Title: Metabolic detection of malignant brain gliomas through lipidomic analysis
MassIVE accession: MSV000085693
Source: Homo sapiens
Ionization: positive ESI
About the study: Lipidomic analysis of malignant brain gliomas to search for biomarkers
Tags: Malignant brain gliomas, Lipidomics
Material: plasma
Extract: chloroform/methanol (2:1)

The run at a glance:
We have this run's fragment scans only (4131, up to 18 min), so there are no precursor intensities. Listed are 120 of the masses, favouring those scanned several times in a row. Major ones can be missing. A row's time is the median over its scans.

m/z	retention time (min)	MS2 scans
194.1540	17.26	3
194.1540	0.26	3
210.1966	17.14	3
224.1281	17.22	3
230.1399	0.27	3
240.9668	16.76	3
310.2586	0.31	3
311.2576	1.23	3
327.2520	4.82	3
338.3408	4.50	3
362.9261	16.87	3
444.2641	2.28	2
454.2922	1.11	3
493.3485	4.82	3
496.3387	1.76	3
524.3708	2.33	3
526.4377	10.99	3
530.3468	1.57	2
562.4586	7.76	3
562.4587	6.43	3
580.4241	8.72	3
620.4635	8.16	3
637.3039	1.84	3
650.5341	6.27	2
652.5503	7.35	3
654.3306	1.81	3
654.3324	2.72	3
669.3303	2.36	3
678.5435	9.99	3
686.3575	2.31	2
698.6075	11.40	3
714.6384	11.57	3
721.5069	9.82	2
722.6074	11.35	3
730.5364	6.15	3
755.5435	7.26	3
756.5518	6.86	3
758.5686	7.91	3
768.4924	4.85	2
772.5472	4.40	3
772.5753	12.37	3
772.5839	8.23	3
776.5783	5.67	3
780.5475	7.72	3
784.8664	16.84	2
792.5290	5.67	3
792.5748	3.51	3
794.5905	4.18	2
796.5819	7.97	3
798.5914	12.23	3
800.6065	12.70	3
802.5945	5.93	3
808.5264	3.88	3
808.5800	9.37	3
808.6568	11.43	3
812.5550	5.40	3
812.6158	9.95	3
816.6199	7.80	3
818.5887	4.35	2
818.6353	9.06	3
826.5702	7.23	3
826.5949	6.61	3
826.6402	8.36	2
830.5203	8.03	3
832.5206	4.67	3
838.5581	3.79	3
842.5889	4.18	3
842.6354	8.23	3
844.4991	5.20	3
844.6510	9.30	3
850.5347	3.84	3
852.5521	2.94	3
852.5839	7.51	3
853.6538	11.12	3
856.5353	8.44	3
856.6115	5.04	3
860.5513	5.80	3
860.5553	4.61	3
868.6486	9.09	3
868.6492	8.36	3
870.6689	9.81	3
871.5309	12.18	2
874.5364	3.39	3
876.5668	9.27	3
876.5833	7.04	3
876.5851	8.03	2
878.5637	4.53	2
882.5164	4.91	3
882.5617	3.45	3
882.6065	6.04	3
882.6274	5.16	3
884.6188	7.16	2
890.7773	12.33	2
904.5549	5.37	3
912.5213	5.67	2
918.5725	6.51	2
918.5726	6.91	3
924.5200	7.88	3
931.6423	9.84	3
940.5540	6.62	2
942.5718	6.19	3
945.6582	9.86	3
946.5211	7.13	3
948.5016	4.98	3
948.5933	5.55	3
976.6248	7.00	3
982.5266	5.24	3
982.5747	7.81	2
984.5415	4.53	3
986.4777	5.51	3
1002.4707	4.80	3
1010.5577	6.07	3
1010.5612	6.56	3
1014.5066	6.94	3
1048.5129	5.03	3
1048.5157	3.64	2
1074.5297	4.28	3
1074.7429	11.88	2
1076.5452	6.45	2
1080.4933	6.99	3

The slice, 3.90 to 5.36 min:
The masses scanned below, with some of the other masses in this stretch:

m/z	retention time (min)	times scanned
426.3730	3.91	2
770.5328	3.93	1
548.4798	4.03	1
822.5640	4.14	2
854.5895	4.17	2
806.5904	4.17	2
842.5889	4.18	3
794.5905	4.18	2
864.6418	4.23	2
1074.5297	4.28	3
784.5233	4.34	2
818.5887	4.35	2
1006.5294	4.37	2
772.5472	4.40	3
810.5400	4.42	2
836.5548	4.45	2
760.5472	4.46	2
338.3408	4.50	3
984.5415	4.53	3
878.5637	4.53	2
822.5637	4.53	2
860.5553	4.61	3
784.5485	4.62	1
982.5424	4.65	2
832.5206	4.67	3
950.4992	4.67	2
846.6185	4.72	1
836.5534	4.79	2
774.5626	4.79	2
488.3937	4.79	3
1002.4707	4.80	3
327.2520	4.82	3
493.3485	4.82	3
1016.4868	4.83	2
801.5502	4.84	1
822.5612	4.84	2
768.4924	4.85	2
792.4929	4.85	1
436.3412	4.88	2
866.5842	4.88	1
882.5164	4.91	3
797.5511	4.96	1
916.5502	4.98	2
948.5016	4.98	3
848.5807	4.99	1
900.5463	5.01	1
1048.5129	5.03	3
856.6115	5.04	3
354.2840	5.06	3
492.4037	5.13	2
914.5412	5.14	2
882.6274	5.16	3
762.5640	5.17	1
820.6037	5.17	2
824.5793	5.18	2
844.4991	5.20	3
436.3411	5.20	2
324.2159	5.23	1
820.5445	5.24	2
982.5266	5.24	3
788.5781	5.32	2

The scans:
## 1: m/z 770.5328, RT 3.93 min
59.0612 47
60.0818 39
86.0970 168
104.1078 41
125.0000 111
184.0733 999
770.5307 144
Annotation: Tentatively the lipid PC 34:4;O (C42H76NO9P, [M+H]+). Confidence 0.66.

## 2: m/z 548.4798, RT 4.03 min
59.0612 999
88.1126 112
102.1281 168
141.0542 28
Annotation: Fragments with one fitting formula: 102.1281 C6H16N+, 88.1126 C5H14N+, 59.0612 C2H7N2+. No formula scored well. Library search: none.

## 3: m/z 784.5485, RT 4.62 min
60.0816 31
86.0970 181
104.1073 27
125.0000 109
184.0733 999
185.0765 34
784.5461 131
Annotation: Tentative composition C43H79NO9P+.

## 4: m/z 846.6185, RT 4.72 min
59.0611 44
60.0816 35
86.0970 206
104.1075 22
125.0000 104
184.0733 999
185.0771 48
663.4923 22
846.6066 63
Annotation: Likely the lipid PS 40:1 (C46H88NO10P, [M+H]+). Confidence 0.78.

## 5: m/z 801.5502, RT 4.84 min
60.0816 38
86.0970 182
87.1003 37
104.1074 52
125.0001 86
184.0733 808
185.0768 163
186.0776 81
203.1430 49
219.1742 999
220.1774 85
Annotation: Fragments with one fitting formula: 104.1074 C5H14NO+, 86.0970 C5H12N+. No formula scored well. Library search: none.

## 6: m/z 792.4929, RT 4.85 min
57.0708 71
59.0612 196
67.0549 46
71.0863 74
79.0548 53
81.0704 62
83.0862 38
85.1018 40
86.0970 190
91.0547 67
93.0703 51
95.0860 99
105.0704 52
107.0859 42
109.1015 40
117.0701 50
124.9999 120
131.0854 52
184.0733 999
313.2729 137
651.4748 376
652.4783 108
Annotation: Mass differences fit C2H8NO4P to 651.4748. Fragments with one fitting formula: 95.0860 C7H11+, 86.0970 C5H12N+, 71.0863 C5H11+, 59.0612 C2H7N2+, 57.0708 C4H9+. No formula scored well. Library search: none.

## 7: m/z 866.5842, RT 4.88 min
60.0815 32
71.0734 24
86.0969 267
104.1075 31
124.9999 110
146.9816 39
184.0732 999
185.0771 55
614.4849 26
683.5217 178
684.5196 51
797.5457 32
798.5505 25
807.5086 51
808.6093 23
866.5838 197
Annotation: Tentatively the lipid PC 40:6;O2 (C48H84NO10P, [M+H]+). Confidence 0.68.

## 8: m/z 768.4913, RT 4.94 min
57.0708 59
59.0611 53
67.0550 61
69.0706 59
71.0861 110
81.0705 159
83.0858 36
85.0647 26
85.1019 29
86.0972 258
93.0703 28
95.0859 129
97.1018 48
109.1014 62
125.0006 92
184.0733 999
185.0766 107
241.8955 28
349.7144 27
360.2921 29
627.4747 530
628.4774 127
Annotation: Mass differences fit C2H8NO4P to 627.4747. Fragments with one fitting formula: 109.1014 C8H13+, 95.0859 C7H11+, 86.0972 C5H12N+, 81.0705 C6H9+, 71.0861 C5H11+. No formula scored well. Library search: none.

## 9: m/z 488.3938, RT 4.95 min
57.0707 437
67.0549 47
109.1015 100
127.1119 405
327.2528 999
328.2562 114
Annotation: Tentative composition C27H54NO6+.

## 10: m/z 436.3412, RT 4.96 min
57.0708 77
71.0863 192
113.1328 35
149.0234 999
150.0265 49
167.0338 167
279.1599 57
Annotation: C26H46NO4+; most likely C26H42O4 as [M+NH4]+. No structure assigned. Confidence 0.93. Likely class: Benzene and substituted derivatives.
Possible structures for C26H42O4 [M+NH4]+ (probability): Dinonyl phthalate, CCCCCCCCCOC(=O)c1ccccc1C(=O)OCCCCCCCCC, p=0.11; Octyl decyl phthalate, CCCCCCCCCCOC(=O)c1ccccc1C(=O)OCCCCCCCC, p=0.05; 1-O-heptyl 2-O-undecyl benzene-1,2-dicarboxylate, CCCCCCCCCCCOC(=O)c1ccccc1C(=O)OCCCCCCC, p=0.04; bis(2-ethylheptyl) benzene-1,2-dicarboxylate, CCCCCC(CC)COC(=O)c1ccccc1C(=O)OCC(CC)CCCCC, p=0.03; none of these, p=0.77

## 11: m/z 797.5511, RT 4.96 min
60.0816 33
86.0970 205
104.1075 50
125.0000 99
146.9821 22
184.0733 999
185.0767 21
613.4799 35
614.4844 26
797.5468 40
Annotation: Tentative composition C42H80NNaO9P+. What was isolated is the M+1 isotope of that ion. Confidence 0.60.

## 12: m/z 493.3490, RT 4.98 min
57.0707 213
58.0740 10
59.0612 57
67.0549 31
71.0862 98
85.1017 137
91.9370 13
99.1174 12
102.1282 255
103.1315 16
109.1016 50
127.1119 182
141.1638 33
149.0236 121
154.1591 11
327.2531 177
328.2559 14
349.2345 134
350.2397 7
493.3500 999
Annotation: The ion is C27H50NaO6+. Confidence 0.99. Likely class: Glycerolipids.

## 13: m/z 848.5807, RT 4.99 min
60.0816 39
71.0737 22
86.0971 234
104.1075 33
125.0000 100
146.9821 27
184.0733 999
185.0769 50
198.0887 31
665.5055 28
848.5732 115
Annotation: Likely the lipid PC 40:7;O (C48H82NO9P, [M+H]+). A better scan would help confirm this. Confidence 0.78.

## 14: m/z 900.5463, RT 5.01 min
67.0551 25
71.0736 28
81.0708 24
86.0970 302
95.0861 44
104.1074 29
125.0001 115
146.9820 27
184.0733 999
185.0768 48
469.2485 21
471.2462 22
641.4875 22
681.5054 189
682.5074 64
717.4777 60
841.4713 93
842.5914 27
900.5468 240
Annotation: Tentative composition C52H80NNaO8P+. Confidence 0.86. Likely class: Glycerophospholipids. Another ion of the same compound would help confirm this.

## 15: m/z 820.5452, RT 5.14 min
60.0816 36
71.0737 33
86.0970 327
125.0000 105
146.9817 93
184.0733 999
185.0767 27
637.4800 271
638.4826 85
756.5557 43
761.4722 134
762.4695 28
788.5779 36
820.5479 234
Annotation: Mass differences fit C3H9N to 761.4722. Tentative composition C44H80NNaO9P+. Another ion of the same compound would help confirm this. Confidence 0.58.

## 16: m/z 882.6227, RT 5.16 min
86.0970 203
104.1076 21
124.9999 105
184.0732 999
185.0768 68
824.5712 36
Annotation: Tentative composition C49H89NO10P+.

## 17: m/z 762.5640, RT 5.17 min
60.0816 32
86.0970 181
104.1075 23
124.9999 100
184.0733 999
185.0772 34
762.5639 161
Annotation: Tentatively the lipid PC 33:1;O (C41H81NO9P, [M]+). Confidence 0.87.

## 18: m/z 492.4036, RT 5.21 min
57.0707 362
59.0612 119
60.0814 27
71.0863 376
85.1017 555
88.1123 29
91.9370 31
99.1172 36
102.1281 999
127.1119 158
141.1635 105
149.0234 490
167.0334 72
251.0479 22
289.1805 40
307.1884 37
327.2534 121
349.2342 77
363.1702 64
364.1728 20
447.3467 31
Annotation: The ion is C30H54NO4+. Confidence 0.97. Likely class: Benzene and substituted derivatives.

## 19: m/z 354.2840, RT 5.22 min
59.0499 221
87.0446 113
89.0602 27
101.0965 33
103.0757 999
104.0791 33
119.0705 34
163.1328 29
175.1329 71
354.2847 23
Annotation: C17H40NO6+; most likely C17H36O6 as [M+NH4]+. No structure assigned. Confidence 0.95. Likely class: Organooxygen compounds.
Possible structures for C17H36O6 [M+NH4]+ (probability): CCCCOCCOCCOCOCCOCCOCCCC, p=0.42; none of these, p=0.58

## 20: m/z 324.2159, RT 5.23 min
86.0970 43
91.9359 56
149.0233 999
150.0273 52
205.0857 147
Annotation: [M+NH4]+ of C18H26O4; a weak lead is 2-O-(3-methylbutyl) 1-O-pentyl benzene-1,2-dicarboxylate, CCCCCOC(=O)c1ccccc1C(=O)OCCC(C)C or something close to it. Confidence 0.51. Likely class: Benzene and substituted derivatives.

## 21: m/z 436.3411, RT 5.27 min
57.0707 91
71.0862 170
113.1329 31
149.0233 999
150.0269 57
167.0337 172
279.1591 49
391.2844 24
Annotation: C26H46NO4+; most likely C26H42O4 as [M+NH4]+. No structure assigned. Confidence 0.93. Likely class: Benzene and substituted derivatives.
Possible structures for C26H42O4 [M+NH4]+ (probability): Dinonyl phthalate, CCCCCCCCCOC(=O)c1ccccc1C(=O)OCCCCCCCCC, p=0.11; Octyl decyl phthalate, CCCCCCCCCCOC(=O)c1ccccc1C(=O)OCCCCCCCC, p=0.05; 1-O-heptyl 2-O-undecyl benzene-1,2-dicarboxylate, CCCCCCCCCCCOC(=O)c1ccccc1C(=O)OCCCCCCC, p=0.04; bis(2-ethylheptyl) benzene-1,2-dicarboxylate, CCCCCC(CC)COC(=O)c1ccccc1C(=O)OCC(CC)CCCCC, p=0.03; none of these, p=0.77

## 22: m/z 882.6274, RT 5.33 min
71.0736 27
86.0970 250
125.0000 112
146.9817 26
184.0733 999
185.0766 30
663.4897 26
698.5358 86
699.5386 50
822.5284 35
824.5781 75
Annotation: Tentative composition C51H90NNaO7P+. Another ion of the same compound would help confirm this. Confidence 0.53.

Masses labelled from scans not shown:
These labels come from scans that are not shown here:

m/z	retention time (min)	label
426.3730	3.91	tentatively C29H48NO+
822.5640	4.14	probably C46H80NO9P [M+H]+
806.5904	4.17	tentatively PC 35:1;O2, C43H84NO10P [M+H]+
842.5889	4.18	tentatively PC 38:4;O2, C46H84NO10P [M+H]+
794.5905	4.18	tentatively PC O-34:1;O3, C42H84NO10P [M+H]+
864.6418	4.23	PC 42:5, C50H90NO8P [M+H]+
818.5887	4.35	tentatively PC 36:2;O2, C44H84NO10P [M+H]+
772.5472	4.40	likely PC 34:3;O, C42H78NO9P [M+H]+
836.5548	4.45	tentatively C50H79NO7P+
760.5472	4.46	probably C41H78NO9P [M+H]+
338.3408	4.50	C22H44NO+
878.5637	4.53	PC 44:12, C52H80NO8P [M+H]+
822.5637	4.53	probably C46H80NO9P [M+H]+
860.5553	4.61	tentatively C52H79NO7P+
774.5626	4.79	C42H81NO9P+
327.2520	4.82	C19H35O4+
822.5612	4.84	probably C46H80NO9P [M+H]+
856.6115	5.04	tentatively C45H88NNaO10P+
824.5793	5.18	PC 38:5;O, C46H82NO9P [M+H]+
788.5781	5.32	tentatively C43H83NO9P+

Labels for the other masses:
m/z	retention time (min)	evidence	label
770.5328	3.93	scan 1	tentatively PC 34:4;O, C42H76NO9P [M+H]+
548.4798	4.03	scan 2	unlabelled
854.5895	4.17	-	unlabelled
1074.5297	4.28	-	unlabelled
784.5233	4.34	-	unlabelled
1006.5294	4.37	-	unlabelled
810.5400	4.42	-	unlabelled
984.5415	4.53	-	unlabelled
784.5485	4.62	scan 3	tentatively C43H79NO9P+
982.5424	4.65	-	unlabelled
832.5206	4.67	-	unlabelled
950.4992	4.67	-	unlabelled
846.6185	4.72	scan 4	likely PS 40:1, C46H88NO10P [M+H]+
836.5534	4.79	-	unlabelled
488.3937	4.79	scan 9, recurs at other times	tentatively C27H54NO6+ (perhaps background, or a peak's tail)
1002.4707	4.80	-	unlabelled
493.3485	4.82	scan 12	C27H50NaO6+
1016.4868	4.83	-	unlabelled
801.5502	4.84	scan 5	unlabelled
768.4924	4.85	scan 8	unlabelled
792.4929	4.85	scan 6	unlabelled
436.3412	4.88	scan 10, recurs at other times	probably C26H42O4 [M+NH4]+ (perhaps background, or a peak's tail)
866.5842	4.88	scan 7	tentatively PC 40:6;O2, C48H84NO10P [M+H]+
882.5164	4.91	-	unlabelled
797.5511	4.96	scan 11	perhaps an isotope peak of C42H80NNaO9P+
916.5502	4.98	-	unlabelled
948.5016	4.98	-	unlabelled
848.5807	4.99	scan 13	likely PC 40:7;O, C48H82NO9P [M+H]+
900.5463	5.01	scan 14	tentatively C52H80NNaO8P+
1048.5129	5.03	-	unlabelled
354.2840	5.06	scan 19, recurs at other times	probably C17H36O6 [M+NH4]+ (perhaps background, or a peak's tail)
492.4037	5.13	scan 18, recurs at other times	C30H54NO4+ (perhaps background, or a peak's tail)
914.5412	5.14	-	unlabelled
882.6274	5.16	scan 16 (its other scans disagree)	tentatively C49H89NO10P+
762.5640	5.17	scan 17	tentatively PC 33:1;O, C41H81NO9P [M]+
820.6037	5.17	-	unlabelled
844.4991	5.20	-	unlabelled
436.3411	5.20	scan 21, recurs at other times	probably C26H42O4 [M+NH4]+ (perhaps background, or a peak's tail)
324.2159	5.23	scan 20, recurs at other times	tentatively 2-O-(3-methylbutyl) 1-O-pentyl benzene-1,2-dicarboxylate or an isomer, C18H26O4 [M+NH4]+, usually a lab contaminant (perhaps background, or a peak's tail)
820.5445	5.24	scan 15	tentatively C44H80NNaO9P+
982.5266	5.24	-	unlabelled